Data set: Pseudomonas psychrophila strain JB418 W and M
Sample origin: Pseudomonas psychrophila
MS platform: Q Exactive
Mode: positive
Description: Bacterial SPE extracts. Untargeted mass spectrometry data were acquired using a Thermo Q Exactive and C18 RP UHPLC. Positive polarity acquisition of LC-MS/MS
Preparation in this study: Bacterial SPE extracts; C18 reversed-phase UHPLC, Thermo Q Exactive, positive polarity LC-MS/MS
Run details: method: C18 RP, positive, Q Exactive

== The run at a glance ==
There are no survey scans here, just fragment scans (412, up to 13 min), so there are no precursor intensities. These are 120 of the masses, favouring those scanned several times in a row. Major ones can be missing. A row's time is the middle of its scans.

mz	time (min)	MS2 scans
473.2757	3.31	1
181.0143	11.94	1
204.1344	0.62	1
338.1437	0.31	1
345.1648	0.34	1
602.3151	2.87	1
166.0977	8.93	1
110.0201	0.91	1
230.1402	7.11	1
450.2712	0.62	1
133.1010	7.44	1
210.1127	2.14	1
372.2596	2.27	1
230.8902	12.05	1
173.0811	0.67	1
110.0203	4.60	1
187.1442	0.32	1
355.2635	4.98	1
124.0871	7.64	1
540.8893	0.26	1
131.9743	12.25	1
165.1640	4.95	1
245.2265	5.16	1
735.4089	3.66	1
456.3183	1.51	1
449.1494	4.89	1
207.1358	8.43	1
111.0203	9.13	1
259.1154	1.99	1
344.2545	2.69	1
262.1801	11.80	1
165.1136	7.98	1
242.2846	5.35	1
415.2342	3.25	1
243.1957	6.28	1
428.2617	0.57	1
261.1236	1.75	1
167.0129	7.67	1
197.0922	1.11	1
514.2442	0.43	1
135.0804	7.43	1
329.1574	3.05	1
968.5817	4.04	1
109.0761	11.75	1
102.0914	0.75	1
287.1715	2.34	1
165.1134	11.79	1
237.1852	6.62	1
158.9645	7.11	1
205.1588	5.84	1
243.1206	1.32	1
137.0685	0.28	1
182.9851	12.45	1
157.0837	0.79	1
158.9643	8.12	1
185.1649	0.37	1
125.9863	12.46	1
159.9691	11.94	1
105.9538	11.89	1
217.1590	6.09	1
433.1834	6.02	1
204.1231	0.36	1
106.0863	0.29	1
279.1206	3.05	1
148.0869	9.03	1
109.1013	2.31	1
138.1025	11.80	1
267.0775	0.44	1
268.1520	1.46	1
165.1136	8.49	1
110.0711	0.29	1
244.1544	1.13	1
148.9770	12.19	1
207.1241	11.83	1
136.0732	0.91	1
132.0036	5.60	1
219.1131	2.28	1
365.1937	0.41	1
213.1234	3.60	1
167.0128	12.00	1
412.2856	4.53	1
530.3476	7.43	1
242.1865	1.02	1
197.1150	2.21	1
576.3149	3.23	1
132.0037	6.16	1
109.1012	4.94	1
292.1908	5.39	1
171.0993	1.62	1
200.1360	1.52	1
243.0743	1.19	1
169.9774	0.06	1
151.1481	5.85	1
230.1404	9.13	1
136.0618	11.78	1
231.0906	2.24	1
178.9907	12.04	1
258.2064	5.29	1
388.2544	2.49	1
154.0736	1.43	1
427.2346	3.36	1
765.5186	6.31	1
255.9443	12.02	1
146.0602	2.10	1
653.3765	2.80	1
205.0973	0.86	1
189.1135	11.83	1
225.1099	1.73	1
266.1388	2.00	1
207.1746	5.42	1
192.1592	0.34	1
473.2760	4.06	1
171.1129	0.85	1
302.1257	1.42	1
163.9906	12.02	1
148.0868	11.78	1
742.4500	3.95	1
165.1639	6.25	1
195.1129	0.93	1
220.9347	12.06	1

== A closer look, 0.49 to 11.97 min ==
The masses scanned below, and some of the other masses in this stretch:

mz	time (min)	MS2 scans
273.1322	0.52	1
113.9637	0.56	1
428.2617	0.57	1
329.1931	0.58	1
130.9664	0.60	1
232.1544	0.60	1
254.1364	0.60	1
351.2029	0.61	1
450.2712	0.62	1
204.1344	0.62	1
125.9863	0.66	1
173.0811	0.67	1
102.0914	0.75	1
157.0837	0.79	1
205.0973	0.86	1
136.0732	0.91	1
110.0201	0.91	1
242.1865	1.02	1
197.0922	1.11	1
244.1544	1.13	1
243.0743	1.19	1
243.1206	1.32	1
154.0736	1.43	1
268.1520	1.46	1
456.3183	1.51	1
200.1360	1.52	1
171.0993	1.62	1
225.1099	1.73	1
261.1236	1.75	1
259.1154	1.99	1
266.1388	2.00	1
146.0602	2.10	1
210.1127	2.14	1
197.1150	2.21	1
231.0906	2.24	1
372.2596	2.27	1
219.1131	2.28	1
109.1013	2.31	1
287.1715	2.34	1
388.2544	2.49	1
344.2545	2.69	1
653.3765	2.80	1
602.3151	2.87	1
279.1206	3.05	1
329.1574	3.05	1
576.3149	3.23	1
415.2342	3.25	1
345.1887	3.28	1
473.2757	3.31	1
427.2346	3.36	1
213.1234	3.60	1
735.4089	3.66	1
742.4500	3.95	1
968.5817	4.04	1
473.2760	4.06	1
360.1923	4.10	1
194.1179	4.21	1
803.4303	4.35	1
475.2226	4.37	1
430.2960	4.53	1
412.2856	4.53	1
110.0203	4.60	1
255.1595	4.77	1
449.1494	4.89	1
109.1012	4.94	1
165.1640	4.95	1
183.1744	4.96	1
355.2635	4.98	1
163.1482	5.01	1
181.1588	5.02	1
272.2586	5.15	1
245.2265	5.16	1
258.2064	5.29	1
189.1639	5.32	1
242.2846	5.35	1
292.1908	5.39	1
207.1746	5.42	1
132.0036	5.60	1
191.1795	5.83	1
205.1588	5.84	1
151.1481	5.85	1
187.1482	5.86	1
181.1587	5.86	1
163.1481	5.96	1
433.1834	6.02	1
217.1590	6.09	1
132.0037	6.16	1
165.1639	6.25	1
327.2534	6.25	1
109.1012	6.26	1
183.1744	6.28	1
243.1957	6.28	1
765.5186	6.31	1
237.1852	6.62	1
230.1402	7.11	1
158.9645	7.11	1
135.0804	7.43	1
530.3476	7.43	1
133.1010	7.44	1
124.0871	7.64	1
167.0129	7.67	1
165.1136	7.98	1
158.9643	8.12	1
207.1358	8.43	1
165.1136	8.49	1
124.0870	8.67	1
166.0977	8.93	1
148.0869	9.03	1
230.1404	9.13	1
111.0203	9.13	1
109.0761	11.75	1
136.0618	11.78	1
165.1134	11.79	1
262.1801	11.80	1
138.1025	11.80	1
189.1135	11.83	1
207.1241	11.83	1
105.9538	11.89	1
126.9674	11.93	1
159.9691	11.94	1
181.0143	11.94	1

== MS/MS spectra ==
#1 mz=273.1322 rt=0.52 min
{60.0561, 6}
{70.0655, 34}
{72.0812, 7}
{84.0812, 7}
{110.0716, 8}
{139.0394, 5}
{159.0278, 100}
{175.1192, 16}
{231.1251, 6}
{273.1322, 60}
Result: Tentative composition C12H18N4NaO2+. (p = 0.57).
Peak formulas, by exact mass:
- 70.0655 C4H8N+
- 72.0812 C4H10N+
- 84.0812 C5H10N+
- 110.0716 C5H8N3+
- 159.0278 C5H4N4NaO+
- 175.1192 C6H15N4O2+ loss of C6H3Na
- 231.1251 C12H15N4O+
- 273.1322 C12H18N4NaO2+ precursor

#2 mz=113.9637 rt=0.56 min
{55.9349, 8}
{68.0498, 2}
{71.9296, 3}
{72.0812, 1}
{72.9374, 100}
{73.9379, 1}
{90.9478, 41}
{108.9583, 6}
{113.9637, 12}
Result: Likely inorganic or metal-containing ion. (p = 0.80)

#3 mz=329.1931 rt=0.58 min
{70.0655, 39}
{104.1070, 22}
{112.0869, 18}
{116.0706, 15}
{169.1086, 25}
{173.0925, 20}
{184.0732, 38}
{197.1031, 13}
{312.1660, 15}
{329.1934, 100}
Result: Neutral losses: NH3 to 312.1660. Fragments with one fitting formula: 169.1086 C7H13N4O+, 116.0706 C5H10NO2+, 112.0869 C5H10N3+, 104.1070 C5H14NO+, 70.0655 C4H8N+. Possible markers: 104.1070 (choline), 70.0655 (proline immonium).

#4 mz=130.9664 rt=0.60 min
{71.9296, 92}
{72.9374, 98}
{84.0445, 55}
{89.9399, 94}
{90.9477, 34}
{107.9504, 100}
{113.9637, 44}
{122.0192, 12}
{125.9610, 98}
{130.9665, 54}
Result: Likely iron adduct ion: FeC2H5NO2+. (p = 0.97)

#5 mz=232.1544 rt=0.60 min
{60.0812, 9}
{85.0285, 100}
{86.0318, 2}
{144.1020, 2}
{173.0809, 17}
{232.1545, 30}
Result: Lipid: CAR 4:0 (C11H21NO4, [M+H]+).
Peak formulas, by exact mass:
- 60.0812 C3H10N+
- 85.0285 C4H5O2+
- 173.0809 C8H13O4+ loss of C3H9N
- 232.1545 C11H22NO4+ precursor

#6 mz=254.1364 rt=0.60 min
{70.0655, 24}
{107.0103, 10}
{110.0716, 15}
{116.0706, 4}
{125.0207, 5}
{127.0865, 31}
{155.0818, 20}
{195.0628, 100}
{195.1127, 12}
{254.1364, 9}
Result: Comes out with scan 5, and the two masses fit one molecule, C11H21NO4, as [M+H]+ there and [M+Na]+ here. A weak lead: CAR 4:0, C11H21NO4, [M+Na]+. (p = 0.61).
Peak formulas, by exact mass:
- 70.0655 C4H8N+
- 107.0103 C4H4NaO2+
- 125.0207 C4H6NaO3+
- 195.0628 C8H12NaO4+ loss of C3H9N
- 254.1364 C11H21NNaO4+ precursor

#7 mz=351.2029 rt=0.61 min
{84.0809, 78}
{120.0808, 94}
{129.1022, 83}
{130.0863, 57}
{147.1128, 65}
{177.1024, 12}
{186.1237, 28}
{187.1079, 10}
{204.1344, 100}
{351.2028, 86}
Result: [M+H]+ of C17H26N4O4; a weak lead is phenylalanylglycyllysine, NCCCCC(NC(=O)CNC(=O)C(N)Cc1ccccc1)C(=O)O or something close to it. (p = 0.66). Class: Polypeptides.
Peak formulas, by exact mass:
- 84.0809 C5H10N+
- 120.0808 C8H10N+
- 129.1022 C6H13N2O+
- 130.0863 C6H12NO2+
- 147.1128 C6H15N2O2+
- 177.1024 C10H13N2O+
- 186.1237 C8H16N3O2+
- 187.1079 C8H15N2O3+
- 204.1344 C8H18N3O3+
- 351.2028 C17H27N4O4+ precursor

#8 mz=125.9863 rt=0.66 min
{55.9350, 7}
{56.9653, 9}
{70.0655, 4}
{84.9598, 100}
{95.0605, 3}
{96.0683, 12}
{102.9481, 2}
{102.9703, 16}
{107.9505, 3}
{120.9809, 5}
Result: Likely calcium adduct ion: CaC3H4NO2+. (p = 0.65)

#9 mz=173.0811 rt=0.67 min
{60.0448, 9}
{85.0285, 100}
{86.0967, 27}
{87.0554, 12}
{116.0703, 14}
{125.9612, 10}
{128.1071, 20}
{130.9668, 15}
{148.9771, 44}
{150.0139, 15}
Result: Fragments with one fitting formula: 116.0703 C5H10NO2+, 85.0285 C4H5O2+.

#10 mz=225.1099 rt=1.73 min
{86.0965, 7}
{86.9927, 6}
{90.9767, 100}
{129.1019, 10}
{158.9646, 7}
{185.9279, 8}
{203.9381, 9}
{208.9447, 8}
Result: Tentative composition C10H18NaO4+. Some main peaks are unassigned, so the spectrum may be mixed.

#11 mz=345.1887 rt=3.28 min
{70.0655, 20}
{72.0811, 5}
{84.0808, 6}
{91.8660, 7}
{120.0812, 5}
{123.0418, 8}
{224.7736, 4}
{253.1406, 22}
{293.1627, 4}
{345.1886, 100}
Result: Fragments with one fitting formula: 120.0812 C8H10N+, 84.0808 C5H10N+, 72.0811 C4H10N+, 70.0655 C4H8N+. Possible markers: 120.0812 (phenylalanine immonium), 84.0808 (lysine or pipecolate immonium), 70.0655 (proline immonium).

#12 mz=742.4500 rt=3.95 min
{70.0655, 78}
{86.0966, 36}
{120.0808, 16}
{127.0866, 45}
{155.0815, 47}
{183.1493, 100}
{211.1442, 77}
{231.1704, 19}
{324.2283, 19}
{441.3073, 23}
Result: Likely formula C38H59N7O8 ([M+H]+, ion C38H60N7O8+). (p = 0.99). Class: Polypeptides.
Peak formulas, by exact mass:
- 70.0655 C4H8N+
- 86.0966 C5H12N+
- 120.0808 C8H10N+
- 127.0866 C6H11N2O+
- 155.0815 C7H11N2O2+
- 183.1493 C10H19N2O+
- 211.1442 C11H19N2O2+
- 231.1704 C11H23N2O3+
- 324.2283 C17H30N3O3+
- 441.3073 C22H41N4O5+
Candidates for C38H59N7O8 [M+H]+, with the chance of each:
- CCC(C)C(NC(=O)C(NC(=O)C1CCCN1C(=O)C(Cc1ccccc1)NC(=O)C1CCCN1C(=O)CN)C(C)CC)C(=O)NC(C(=O)O)C(C)C, p=0.48
- CCC(C)C(NC(=O)C1CCCN1C(=O)C(Cc1ccccc1)NC(=O)C1CCCN1C(=O)CN)C(=O)NC(CC(C)C)C(=O)NC(C(=O)O)C(C)C, p=0.12
- none of these, p=0.40

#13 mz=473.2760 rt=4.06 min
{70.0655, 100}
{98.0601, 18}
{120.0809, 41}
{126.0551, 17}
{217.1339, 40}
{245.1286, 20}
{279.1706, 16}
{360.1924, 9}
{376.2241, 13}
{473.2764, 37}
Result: Likely formula C25H36N4O5 ([M+H]+, ion C25H37N4O5+). (p = 1.00). Class: Polypeptides.
Peak formulas, by exact mass:
- 70.0655 C4H8N+
- 98.0601 C5H8NO+
- 120.0809 C8H10N+
- 126.0551 C6H8NO2+
- 217.1339 C13H17N2O+
- 245.1286 C14H17N2O2+
- 279.1706 C15H23N2O3+
- 360.1924 C19H26N3O4+
- 376.2241 C20H30N3O4+ loss of C5H7NO
- 473.2764 C25H37N4O5+ precursor
Candidates for C25H36N4O5 [M+H]+, with the chance of each:
- CC(C)CC(NC(=O)C(Cc1ccccc1)NC(=O)C1CCCN1C(=O)C1CCCN1)C(=O)O (in silico), p=0.16
- CCC(C)C(NC(=O)C(Cc1ccccc1)NC(=O)C1CCCN1C(=O)C1CCCN1)C(=O)O (in silico), p=0.07
- none of these, p=0.77

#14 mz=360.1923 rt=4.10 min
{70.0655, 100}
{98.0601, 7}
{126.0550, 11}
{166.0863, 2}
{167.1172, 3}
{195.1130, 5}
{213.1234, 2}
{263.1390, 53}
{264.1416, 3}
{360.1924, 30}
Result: Likely formula C19H25N3O4 ([M+H]+, ion C19H26N3O4+). (p = 0.97). Class: Polypeptides.
Peak formulas, by exact mass:
- 70.0655 C4H8N+
- 98.0601 C5H8NO+
- 126.0550 C6H8NO2+
- 195.1130 C10H15N2O2+
- 263.1390 C14H19N2O3+ loss of C5H7NO
- 360.1924 C19H26N3O4+ precursor
Candidates for C19H25N3O4 [M+H]+, with the chance of each:
- Pro-Pro-Phe, O=C(O)C(Cc1ccccc1)NC(=O)C1CCCN1C(=O)C1CCCN1, p=0.51
- Pro-Phe-Pro, O=C(NC(Cc1ccccc1)C(=O)N1CCCC1C(=O)O)C1CCCN1, p=0.04
- none of these, p=0.45

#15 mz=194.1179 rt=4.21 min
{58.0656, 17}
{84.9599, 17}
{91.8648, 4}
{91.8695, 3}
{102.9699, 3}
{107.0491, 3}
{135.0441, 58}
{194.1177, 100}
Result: The ion is C11H16NO2+. (p = 1.00).
Peak formulas, by exact mass:
- 58.0656 C3H8N+
- 107.0491 C7H7O+ loss of C4H9NO
- 135.0441 C8H7O2+ loss of C3H9N
- 194.1177 C11H16NO2+ precursor
Candidates for C11H16NO2 [M]+, with the chance of each:
- (4-carboxyphenyl)methyl-trimethylazanium, C[N+](C)(C)Cc1ccc(C(=O)O)cc1, p=0.33
- (3-carboxyphenyl)methyl-trimethylazanium, C[N+](C)(C)Cc1cccc(C(=O)O)c1, p=0.05
- none of these, p=0.62

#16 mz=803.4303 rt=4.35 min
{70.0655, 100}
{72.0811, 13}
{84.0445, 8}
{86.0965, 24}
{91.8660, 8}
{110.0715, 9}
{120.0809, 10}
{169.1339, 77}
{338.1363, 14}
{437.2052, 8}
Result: Fragments with one fitting formula: 169.1339 C9H17N2O+, 120.0809 C8H10N+, 110.0715 C5H8N3+, 86.0965 C5H12N+, 84.0445 C4H6NO+, 72.0811 C4H10N+, 70.0655 C4H8N+. Possible markers: 86.0965 (leucine or isoleucine immonium), 70.0655 (proline immonium).

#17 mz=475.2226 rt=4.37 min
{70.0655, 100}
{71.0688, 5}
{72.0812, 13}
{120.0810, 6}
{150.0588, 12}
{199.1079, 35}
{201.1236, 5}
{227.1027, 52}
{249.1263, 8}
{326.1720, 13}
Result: Likely formula C20H34N4O7S ([M+H]+, ion C20H35N4O7S+). (p = 0.96). Class: Polypeptides.
Peak formulas, by exact mass:
- 70.0655 C4H8N+
- 72.0812 C4H10N+
- 120.0810 C8H10N+
- 150.0588 C5H12NO2S+
- 199.1079 C9H15N2O3+
- 201.1236 C9H17N2O3+
- 227.1027 C10H15N2O4+
- 249.1263 C10H21N2O3S+
- 326.1720 C15H24N3O5+
Candidates for C20H34N4O7S [M+H]+, with the chance of each:
- CSCCC(NC(=O)C(NC(=O)C(CCC(=O)O)NC(=O)C1CCCN1)C(C)C)C(=O)O (in silico), p=0.21
- none of these, p=0.79

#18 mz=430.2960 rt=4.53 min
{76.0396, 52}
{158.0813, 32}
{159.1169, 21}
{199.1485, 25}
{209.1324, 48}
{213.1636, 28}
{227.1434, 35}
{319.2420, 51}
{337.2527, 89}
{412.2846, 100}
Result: Putatively glycocholic acid (C26H43NO6, [M+H-2H2O]+): CC(CCC(=O)NCC(=O)O)C1CCC2C3C(O)CC4CC(O)CCC4(C)C3CC(O)C12C. (Lipids and lipid-like molecules / Steroids and steroid derivatives).
Peak formulas, by exact mass:
- 76.0396 C2H6NO2+
- 158.0813 C7H12NO3+ (piece *C(C)CCC(=O)NCC(=O)O)
- 159.1169 C12H15+
- 199.1485 C15H19+
- 209.1324 C16H17+
- 213.1636 C16H21+
- 227.1434 C16H19O+
- 319.2420 C24H31+
- 337.2527 C24H33O+ loss of C2H7NO3
- 412.2846 C26H38NO3+ loss of H2O

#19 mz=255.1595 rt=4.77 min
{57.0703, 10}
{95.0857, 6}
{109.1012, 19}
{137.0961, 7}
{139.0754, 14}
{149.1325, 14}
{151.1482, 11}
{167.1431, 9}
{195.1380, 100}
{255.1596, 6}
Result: Likely formula C14H22O4 ([M+H]+, ion C14H23O4+). (p = 0.91).
Peak formulas, by exact mass:
- 57.0703 C4H9+
- 95.0857 C7H11+
- 109.1012 C8H13+
- 137.0961 C9H13O+
- 139.0754 C8H11O2+
- 149.1325 C11H17+
- 151.1482 C11H19+
- 167.1431 C11H19O+ loss of C3H4O3
- 195.1380 C12H19O2+ loss of C2H4O2
- 255.1596 C14H23O4+ precursor

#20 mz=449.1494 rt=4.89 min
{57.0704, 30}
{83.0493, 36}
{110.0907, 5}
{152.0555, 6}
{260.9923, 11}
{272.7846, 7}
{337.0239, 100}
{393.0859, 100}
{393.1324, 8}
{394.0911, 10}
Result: Tentatively CC(C)(C)c1ccc(OP2(=O)OCC3(COP(=O)(O)OC3)CO2)c(C(C)(C)C)c1 (C19H30O8P2, [M+H]+). (p = 0.52).
Peak formulas, by exact mass:
- 57.0704 C4H9+
- 83.0493 C5H7O+
- 260.9923 C5H11O8P2+
- 337.0239 C11H15O8P2+
- 393.0859 C15H23O8P2+ loss of C4H8
Candidates for C19H30O8P2 [M+H]+, with the chance of each:
- CC(C)(C)c1ccc(OP2(=O)OCC3(COP(=O)(O)OC3)CO2)c(C(C)(C)C)c1, p=0.52
- none of these, p=0.48

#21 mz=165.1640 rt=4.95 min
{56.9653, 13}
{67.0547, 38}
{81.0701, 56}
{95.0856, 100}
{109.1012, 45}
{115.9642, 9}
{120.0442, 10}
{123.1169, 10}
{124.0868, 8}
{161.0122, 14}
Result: The ion is C12H21+. (p = 1.00).
Peak formulas, by exact mass:
- 67.0547 C5H7+ loss of C7H14
- 81.0701 C6H9+ loss of C6H12
- 95.0856 C7H11+ loss of C5H10
- 109.1012 C8H13+ loss of C4H8
- 123.1169 C9H15+ loss of C3H6
Candidates for C12H22O [M+H-H2O]+, with the chance of each:
- Geosmin, CC1CCCC2(C)CCCCC12O, p=0.06
- dodeca-3,5-dien-2-ol, CCCCCCC=CC=CC(C)O, p=0.06
- CCC=CC=CC(O)CCCCC (in silico), p=0.03
- none of these, p=0.85

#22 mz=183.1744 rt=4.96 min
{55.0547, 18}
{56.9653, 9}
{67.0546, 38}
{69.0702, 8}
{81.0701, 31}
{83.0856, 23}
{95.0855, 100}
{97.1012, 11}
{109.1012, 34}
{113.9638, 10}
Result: The ion is C12H23O+. (p = 1.00).
Peak formulas, by exact mass:
- 55.0547 C4H7+
- 67.0546 C5H7+
- 69.0702 C5H9+
- 81.0701 C6H9+
- 83.0856 C6H11+
- 95.0855 C7H11+ loss of C5H12O
- 97.1012 C7H13+ loss of C5H10O
- 109.1012 C8H13+ loss of C4H10O
Candidates for C12H22O [M+H]+, with the chance of each:
- dodec-6-en-2-one, CCCCCC=CCCCC(C)=O, p=0.05
- none of these, p=0.95

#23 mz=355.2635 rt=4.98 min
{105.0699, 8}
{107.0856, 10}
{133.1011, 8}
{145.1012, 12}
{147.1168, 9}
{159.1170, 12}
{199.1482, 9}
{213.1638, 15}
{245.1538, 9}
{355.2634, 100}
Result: The ion is C24H35O2+. (p = 1.00). Class: Steroids and steroid derivatives.
Peak formulas, by exact mass:
- 105.0699 C8H9+
- 107.0856 C8H11+
- 133.1011 C10H13+
- 145.1012 C11H13+
- 147.1168 C11H15+
- 159.1170 C12H15+
- 199.1482 C15H19+
- 213.1638 C16H21+
- 245.1538 C16H21O2+
- 355.2634 C24H35O2+ precursor

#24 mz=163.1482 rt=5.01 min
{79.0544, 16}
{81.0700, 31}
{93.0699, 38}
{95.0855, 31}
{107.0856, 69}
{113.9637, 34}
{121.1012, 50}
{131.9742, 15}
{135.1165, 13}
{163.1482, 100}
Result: The ion is C12H19+. (p = 0.99).
Peak formulas, by exact mass:
- 79.0544 C6H7+ loss of C6H12
- 81.0700 C6H9+ loss of C6H10
- 93.0699 C7H9+ loss of C5H10
- 95.0855 C7H11+ loss of C5H8
- 107.0856 C8H11+ loss of C4H8
- 121.1012 C9H13+ loss of C3H6
- 135.1165 C10H15+ loss of C2H4
- 163.1482 C12H19+ precursor

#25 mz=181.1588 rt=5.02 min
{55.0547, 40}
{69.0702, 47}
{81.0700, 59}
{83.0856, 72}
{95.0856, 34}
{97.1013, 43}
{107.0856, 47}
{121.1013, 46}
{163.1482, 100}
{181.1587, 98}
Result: The ion is C12H21O+. (p = 1.00).
Peak formulas, by exact mass:
- 55.0547 C4H7+
- 69.0702 C5H9+
- 81.0700 C6H9+
- 83.0856 C6H11+ loss of C6H10O
- 95.0856 C7H11+ loss of C5H10O
- 97.1013 C7H13+ loss of C5H8O
- 107.0856 C8H11+ loss of C4H10O
- 121.1013 C9H13+ loss of C3H8O
- 163.1482 C12H19+ loss of H2O
- 181.1587 C12H21O+ precursor

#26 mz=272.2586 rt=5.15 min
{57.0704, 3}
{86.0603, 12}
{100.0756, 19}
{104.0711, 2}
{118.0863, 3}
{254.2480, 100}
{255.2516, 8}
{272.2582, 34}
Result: Likely formula C16H33NO2 ([M+H]+, ion C16H34NO2+). (p = 0.81).
Peak formulas, by exact mass:
- 86.0603 C4H8NO+
- 100.0756 C5H10NO+
- 254.2480 C16H32NO+ loss of H2O
- 272.2582 C16H34NO2+ precursor
Candidates for C16H33NO2 [M+H]+, with the chance of each:
- CCCCCCCCCCCCN1CCOC(O)C1 (in silico), p=0.11
- none of these, p=0.89

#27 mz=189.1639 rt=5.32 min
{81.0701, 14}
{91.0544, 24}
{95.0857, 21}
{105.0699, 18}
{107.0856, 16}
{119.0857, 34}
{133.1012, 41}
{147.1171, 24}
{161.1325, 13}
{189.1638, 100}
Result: The ion is C14H21+. (p = 1.00).
Peak formulas, by exact mass:
- 81.0701 C6H9+
- 91.0544 C7H7+ loss of C7H14
- 95.0857 C7H11+ loss of C7H10
- 105.0699 C8H9+ loss of C6H12
- 107.0856 C8H11+ loss of C6H10
- 119.0857 C9H11+ loss of C5H10
- 133.1012 C10H13+ loss of C4H8
- 147.1171 C11H15+ loss of C3H6
- 161.1325 C12H17+ loss of C2H4
- 189.1638 C14H21+ precursor

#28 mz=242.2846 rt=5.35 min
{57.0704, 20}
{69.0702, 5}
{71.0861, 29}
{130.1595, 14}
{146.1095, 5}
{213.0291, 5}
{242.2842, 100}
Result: The ion is C16H36N+. (p = 1.00). Class: Organonitrogen compounds.
Peak formulas, by exact mass:
- 57.0704 C4H9+
- 69.0702 C5H9+
- 71.0861 C5H11+
- 130.1595 C8H20N+
- 242.2842 C16H36N+ precursor

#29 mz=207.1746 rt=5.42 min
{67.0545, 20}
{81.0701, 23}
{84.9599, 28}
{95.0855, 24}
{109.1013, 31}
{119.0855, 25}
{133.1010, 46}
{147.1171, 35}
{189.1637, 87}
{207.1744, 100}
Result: The ion is C14H23O+. (p = 1.00).
Peak formulas, by exact mass:
- 67.0545 C5H7+
- 81.0701 C6H9+
- 95.0855 C7H11+
- 109.1013 C8H13+ loss of C6H10O
- 119.0855 C9H11+ loss of C5H12O
- 133.1010 C10H13+ loss of C4H10O
- 147.1171 C11H15+ loss of C3H8O
- 189.1637 C14H21+ loss of H2O
- 207.1744 C14H23O+ precursor

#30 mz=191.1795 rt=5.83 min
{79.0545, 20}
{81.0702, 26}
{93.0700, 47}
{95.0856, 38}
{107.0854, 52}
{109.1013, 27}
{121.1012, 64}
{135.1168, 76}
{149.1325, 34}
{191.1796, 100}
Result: The ion is C14H23+. (p = 1.00).
Peak formulas, by exact mass:
- 79.0545 C6H7+
- 81.0702 C6H9+
- 93.0700 C7H9+ loss of C7H14
- 95.0856 C7H11+ loss of C7H12
- 107.0854 C8H11+ loss of C6H12
- 109.1013 C8H13+ loss of C6H10
- 121.1012 C9H13+ loss of C5H10
- 135.1168 C10H15+ loss of C4H8
- 149.1325 C11H17+ loss of C3H6
- 191.1796 C14H23+ precursor

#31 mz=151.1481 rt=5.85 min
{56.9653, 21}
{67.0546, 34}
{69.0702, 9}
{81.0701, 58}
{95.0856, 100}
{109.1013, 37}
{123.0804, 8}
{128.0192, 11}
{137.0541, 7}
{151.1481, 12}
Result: The ion is C11H19+. (p = 1.00).
Peak formulas, by exact mass:
- 67.0546 C5H7+ loss of C6H12
- 69.0702 C5H9+ loss of C6H10
- 81.0701 C6H9+ loss of C5H10
- 95.0856 C7H11+ loss of C4H8
- 109.1013 C8H13+ loss of C3H6
- 151.1481 C11H19+ precursor

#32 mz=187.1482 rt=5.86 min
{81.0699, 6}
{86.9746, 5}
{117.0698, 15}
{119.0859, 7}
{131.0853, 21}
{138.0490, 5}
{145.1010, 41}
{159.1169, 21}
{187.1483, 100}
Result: The ion is C14H19+. (p = 1.00).
Peak formulas, by exact mass:
- 81.0699 C6H9+
- 117.0698 C9H9+ loss of C5H10
- 119.0859 C9H11+ loss of C5H8
- 131.0853 C10H11+ loss of C4H8
- 145.1010 C11H13+ loss of C3H6
- 159.1169 C12H15+ loss of C2H4
- 187.1483 C14H19+ precursor

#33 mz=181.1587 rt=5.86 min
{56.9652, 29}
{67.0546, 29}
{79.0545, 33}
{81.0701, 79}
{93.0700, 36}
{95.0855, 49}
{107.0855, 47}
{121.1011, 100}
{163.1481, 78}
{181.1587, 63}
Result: The ion is C12H21O+. (p = 1.00).
Peak formulas, by exact mass:
- 67.0546 C5H7+
- 79.0545 C6H7+
- 81.0701 C6H9+
- 93.0700 C7H9+ loss of C5H12O
- 95.0855 C7H11+ loss of C5H10O
- 107.0855 C8H11+ loss of C4H10O
- 121.1011 C9H13+ loss of C3H8O
- 163.1481 C12H19+ loss of H2O
- 181.1587 C12H21O+ precursor

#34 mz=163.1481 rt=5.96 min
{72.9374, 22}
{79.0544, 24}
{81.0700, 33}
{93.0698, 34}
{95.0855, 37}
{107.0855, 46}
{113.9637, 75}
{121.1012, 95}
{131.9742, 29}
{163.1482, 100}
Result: The ion is C12H19+. (p = 0.99).
Peak formulas, by exact mass:
- 79.0544 C6H7+ loss of C6H12
- 81.0700 C6H9+ loss of C6H10
- 93.0698 C7H9+ loss of C5H10
- 95.0855 C7H11+ loss of C5H8
- 107.0855 C8H11+ loss of C4H8
- 121.1012 C9H13+ loss of C3H6
- 163.1482 C12H19+ precursor

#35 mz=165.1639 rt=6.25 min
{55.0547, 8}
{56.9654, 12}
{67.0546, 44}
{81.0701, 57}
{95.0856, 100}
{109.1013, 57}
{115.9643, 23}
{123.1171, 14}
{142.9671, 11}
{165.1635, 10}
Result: The ion is C12H21+. (p = 1.00).
Peak formulas, by exact mass:
- 55.0547 C4H7+
- 67.0546 C5H7+ loss of C7H14
- 81.0701 C6H9+ loss of C6H12
- 95.0856 C7H11+ loss of C5H10
- 109.1013 C8H13+ loss of C4H8
- 123.1171 C9H15+ loss of C3H6
- 165.1635 C12H21+ precursor
Candidates for C12H22O [M+H-H2O]+, with the chance of each:
- Geosmin, CC1CCCC2(C)CCCCC12O, p=0.06
- dodeca-3,5-dien-2-ol, CCCCCCC=CC=CC(C)O, p=0.06
- CCC=CC=CC(O)CCCCC (in silico), p=0.03
- none of these, p=0.85

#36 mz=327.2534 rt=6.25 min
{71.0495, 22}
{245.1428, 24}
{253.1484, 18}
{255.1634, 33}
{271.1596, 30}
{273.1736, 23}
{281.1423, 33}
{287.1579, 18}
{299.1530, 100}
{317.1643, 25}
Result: Tentative composition C19H35O4+. The call may need more than this one scan. Some main peaks are unassigned, so the spectrum may be mixed.

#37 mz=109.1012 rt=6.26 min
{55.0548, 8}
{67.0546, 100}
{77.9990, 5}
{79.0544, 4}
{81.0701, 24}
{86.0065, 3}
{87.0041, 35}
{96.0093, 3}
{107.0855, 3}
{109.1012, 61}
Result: The ion is C8H13+. (p = 1.00).
Peak formulas, by exact mass:
- 55.0548 C4H7+ loss of C4H6
- 67.0546 C5H7+ loss of C3H6
- 79.0544 C6H7+ loss of C2H6
- 81.0701 C6H9+ loss of C2H4
- 109.1012 C8H13+ precursor

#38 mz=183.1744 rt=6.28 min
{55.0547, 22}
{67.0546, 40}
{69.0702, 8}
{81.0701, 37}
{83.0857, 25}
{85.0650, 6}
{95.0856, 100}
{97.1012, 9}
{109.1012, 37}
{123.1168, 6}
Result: The ion is C12H23O+. (p = 1.00).
Peak formulas, by exact mass:
- 55.0547 C4H7+
- 67.0546 C5H7+
- 69.0702 C5H9+
- 81.0701 C6H9+
- 83.0857 C6H11+
- 85.0650 C5H9O+ loss of C7H14
- 95.0856 C7H11+ loss of C5H12O
- 97.1012 C7H13+ loss of C5H10O
- 109.1012 C8H13+ loss of C4H10O
- 123.1168 C9H15+ loss of C3H8O

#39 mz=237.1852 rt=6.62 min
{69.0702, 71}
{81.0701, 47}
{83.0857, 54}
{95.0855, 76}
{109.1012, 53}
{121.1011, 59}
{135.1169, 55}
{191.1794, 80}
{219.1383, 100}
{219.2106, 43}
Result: The ion is C15H25O2+. (p = 1.00).
Peak formulas, by exact mass:
- 69.0702 C5H9+
- 81.0701 C6H9+
- 83.0857 C6H11+
- 95.0855 C7H11+
- 109.1012 C8H13+
- 121.1011 C9H13+
- 135.1169 C10H15+
- 191.1794 C14H23+ loss of CH2O2
Candidates for C15H24O2 [M+H]+, with the chance of each:
- farnesoic acid, CC(C)=CCCC(C)=CCCC(C)=CC(=O)O, p=0.16
- none of these, p=0.84

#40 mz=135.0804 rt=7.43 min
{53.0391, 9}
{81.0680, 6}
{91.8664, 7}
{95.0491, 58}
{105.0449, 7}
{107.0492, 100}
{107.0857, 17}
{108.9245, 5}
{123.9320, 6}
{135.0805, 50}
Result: The ion is C9H11O+. (p = 1.00). Class: Phenol ethers.
Peak formulas, by exact mass:
- 53.0391 C4H5+ loss of C5H6O
- 95.0491 C6H7O+ loss of C3H4
- 107.0492 C7H7O+ loss of C2H4
- 107.0857 C8H11+ loss of CO
- 135.0805 C9H11O+ precursor

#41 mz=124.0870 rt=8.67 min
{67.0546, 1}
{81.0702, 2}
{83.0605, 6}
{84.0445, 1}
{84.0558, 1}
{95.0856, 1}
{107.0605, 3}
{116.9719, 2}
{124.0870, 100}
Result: The ion is C6H10N3+. (p = 1.00). Class: Diazines.
Peak formulas, by exact mass:
- 67.0546 C5H7+ loss of CH3N3
- 83.0605 C4H7N2+ loss of C2H3N
- 84.0558 C3H6N3+ loss of C3H4
- 107.0605 C6H7N2+ loss of NH3
- 124.0870 C6H10N3+ precursor

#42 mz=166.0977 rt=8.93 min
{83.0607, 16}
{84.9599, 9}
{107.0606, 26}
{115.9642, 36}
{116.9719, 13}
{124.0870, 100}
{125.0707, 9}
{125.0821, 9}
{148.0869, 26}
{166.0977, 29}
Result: Likely formula C8H11N3O ([M+H]+, ion C8H12N3O+). (p = 0.94).
Peak formulas, by exact mass:
- 83.0607 C4H7N2+ loss of C4H5NO
- 107.0606 C6H7N2+ loss of C2H5NO
- 124.0870 C6H10N3+ loss of C2H2O
- 125.0707 C6H9N2O+ loss of C2H3N
- 148.0869 C8H10N3+ loss of H2O
- 166.0977 C8H12N3O+ precursor

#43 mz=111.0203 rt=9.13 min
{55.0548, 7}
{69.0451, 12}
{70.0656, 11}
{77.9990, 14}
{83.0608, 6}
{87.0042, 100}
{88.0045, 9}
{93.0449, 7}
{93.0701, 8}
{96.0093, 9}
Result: Not annotated.

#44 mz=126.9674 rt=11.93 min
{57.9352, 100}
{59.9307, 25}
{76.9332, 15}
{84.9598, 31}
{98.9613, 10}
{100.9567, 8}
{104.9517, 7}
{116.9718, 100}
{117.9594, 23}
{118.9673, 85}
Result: Likely inorganic or metal-containing ion. (p = 0.80)

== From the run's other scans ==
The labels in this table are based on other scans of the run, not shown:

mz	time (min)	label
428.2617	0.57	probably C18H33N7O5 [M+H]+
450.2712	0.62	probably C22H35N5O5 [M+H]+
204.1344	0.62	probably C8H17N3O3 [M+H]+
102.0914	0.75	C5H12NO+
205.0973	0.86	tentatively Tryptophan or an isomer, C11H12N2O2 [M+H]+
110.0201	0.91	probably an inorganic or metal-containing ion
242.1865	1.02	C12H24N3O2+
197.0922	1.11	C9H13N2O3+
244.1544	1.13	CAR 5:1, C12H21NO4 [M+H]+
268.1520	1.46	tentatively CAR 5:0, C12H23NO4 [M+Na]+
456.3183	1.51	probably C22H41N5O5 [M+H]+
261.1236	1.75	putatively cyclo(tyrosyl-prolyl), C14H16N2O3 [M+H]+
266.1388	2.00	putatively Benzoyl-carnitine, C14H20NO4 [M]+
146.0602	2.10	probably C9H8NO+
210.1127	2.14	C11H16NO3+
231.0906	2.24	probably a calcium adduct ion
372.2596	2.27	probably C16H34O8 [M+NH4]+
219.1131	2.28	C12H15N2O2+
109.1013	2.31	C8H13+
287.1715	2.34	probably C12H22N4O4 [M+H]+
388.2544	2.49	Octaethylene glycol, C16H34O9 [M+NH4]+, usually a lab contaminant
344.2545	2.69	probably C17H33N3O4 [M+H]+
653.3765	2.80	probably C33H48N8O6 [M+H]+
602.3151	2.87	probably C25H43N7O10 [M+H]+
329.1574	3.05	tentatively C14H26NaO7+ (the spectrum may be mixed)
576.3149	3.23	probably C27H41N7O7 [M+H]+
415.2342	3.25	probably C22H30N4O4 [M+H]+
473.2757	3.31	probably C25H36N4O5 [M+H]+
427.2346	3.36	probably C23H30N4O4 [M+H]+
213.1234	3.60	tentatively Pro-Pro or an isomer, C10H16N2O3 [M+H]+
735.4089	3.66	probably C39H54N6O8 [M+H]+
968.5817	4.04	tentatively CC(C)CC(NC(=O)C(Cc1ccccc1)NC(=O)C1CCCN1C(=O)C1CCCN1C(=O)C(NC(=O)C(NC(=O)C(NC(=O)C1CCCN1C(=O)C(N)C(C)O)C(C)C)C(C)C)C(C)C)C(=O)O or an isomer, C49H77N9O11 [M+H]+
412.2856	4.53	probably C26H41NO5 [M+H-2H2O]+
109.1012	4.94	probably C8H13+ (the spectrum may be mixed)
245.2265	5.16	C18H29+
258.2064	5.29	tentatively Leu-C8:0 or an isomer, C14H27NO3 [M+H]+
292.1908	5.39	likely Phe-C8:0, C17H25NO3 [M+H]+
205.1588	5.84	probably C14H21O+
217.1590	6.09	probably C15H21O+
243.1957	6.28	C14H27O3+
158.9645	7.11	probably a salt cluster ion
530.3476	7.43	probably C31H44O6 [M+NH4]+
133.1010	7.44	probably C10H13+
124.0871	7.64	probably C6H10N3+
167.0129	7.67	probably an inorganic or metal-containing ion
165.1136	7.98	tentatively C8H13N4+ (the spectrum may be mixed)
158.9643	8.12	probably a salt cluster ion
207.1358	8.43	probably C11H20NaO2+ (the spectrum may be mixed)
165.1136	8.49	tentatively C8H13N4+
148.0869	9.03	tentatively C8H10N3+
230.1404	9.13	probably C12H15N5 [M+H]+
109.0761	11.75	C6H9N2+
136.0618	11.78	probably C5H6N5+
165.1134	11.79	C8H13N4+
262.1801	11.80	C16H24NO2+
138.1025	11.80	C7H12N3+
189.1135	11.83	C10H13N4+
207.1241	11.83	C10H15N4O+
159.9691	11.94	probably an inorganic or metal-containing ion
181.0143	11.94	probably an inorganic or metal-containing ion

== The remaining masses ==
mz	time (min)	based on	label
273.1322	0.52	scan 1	tentatively C12H18N4NaO2+
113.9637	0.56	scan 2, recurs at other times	probably an inorganic or metal-containing ion (perhaps background, or a peak's tail)
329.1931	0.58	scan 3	no label
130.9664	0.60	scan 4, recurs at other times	probably an iron adduct ion (perhaps background, or a peak's tail)
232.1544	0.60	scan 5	CAR 4:0, C11H21NO4 [M+H]+
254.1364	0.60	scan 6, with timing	probably [M+Na]+ of the molecule that gives 232.1544 (CAR 4:0)
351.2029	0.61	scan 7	tentatively phenylalanylglycyllysine or an isomer, C17H26N4O4 [M+H]+
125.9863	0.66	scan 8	probably a calcium adduct ion
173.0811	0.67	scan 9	no label
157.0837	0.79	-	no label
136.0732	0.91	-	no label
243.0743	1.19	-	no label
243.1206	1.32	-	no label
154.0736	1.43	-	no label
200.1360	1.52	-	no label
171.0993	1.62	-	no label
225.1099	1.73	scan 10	tentatively C10H18NaO4+ (the spectrum may be mixed)
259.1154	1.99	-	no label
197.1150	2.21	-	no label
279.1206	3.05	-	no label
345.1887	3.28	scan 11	no label
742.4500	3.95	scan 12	probably C38H59N7O8 [M+H]+
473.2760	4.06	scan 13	probably C25H36N4O5 [M+H]+
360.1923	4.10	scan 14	probably C19H25N3O4 [M+H]+
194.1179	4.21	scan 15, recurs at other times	C11H16NO2+ (perhaps background, or a peak's tail)
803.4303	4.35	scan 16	no label
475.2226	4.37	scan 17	probably C20H34N4O7S [M+H]+
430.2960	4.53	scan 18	putatively glycocholic acid, C26H43NO6 [M+H-2H2O]+
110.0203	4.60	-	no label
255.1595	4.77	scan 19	probably C14H22O4 [M+H]+
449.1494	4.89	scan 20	tentatively CC(C)(C)c1ccc(OP2(=O)OCC3(COP(=O)(O)OC3)CO2)c(C(C)(C)C)c1, C19H30O8P2 [M+H]+, usually a lab contaminant
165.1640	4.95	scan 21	C12H21+
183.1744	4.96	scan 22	C12H23O+
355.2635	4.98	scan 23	C24H35O2+
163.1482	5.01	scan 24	C12H19+
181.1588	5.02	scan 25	C12H21O+
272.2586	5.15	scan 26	probably C16H33NO2 [M+H]+
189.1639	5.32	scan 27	C14H21+
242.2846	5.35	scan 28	C16H36N+
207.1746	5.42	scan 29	C14H23O+
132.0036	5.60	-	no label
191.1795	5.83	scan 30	C14H23+
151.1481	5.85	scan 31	C11H19+
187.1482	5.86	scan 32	C14H19+
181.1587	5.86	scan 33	C12H21O+
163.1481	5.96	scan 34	C12H19+
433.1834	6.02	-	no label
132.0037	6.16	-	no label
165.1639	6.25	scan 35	C12H21+
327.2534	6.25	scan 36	tentatively C19H35O4+ (the spectrum may be mixed)
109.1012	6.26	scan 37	C8H13+
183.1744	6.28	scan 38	C12H23O+
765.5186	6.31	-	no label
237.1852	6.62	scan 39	C15H25O2+
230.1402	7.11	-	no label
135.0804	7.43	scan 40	C9H11O+
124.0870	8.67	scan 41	C6H10N3+
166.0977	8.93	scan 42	probably C8H11N3O [M+H]+
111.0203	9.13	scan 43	no label
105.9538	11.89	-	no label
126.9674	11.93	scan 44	probably an inorganic or metal-containing ion

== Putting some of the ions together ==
- At 0.60 min, 2 masses probably come from one molecule, CAR 4:0 (C11H21NO4): 232.1544 [M+H]+ and 254.1364 [M+Na]+.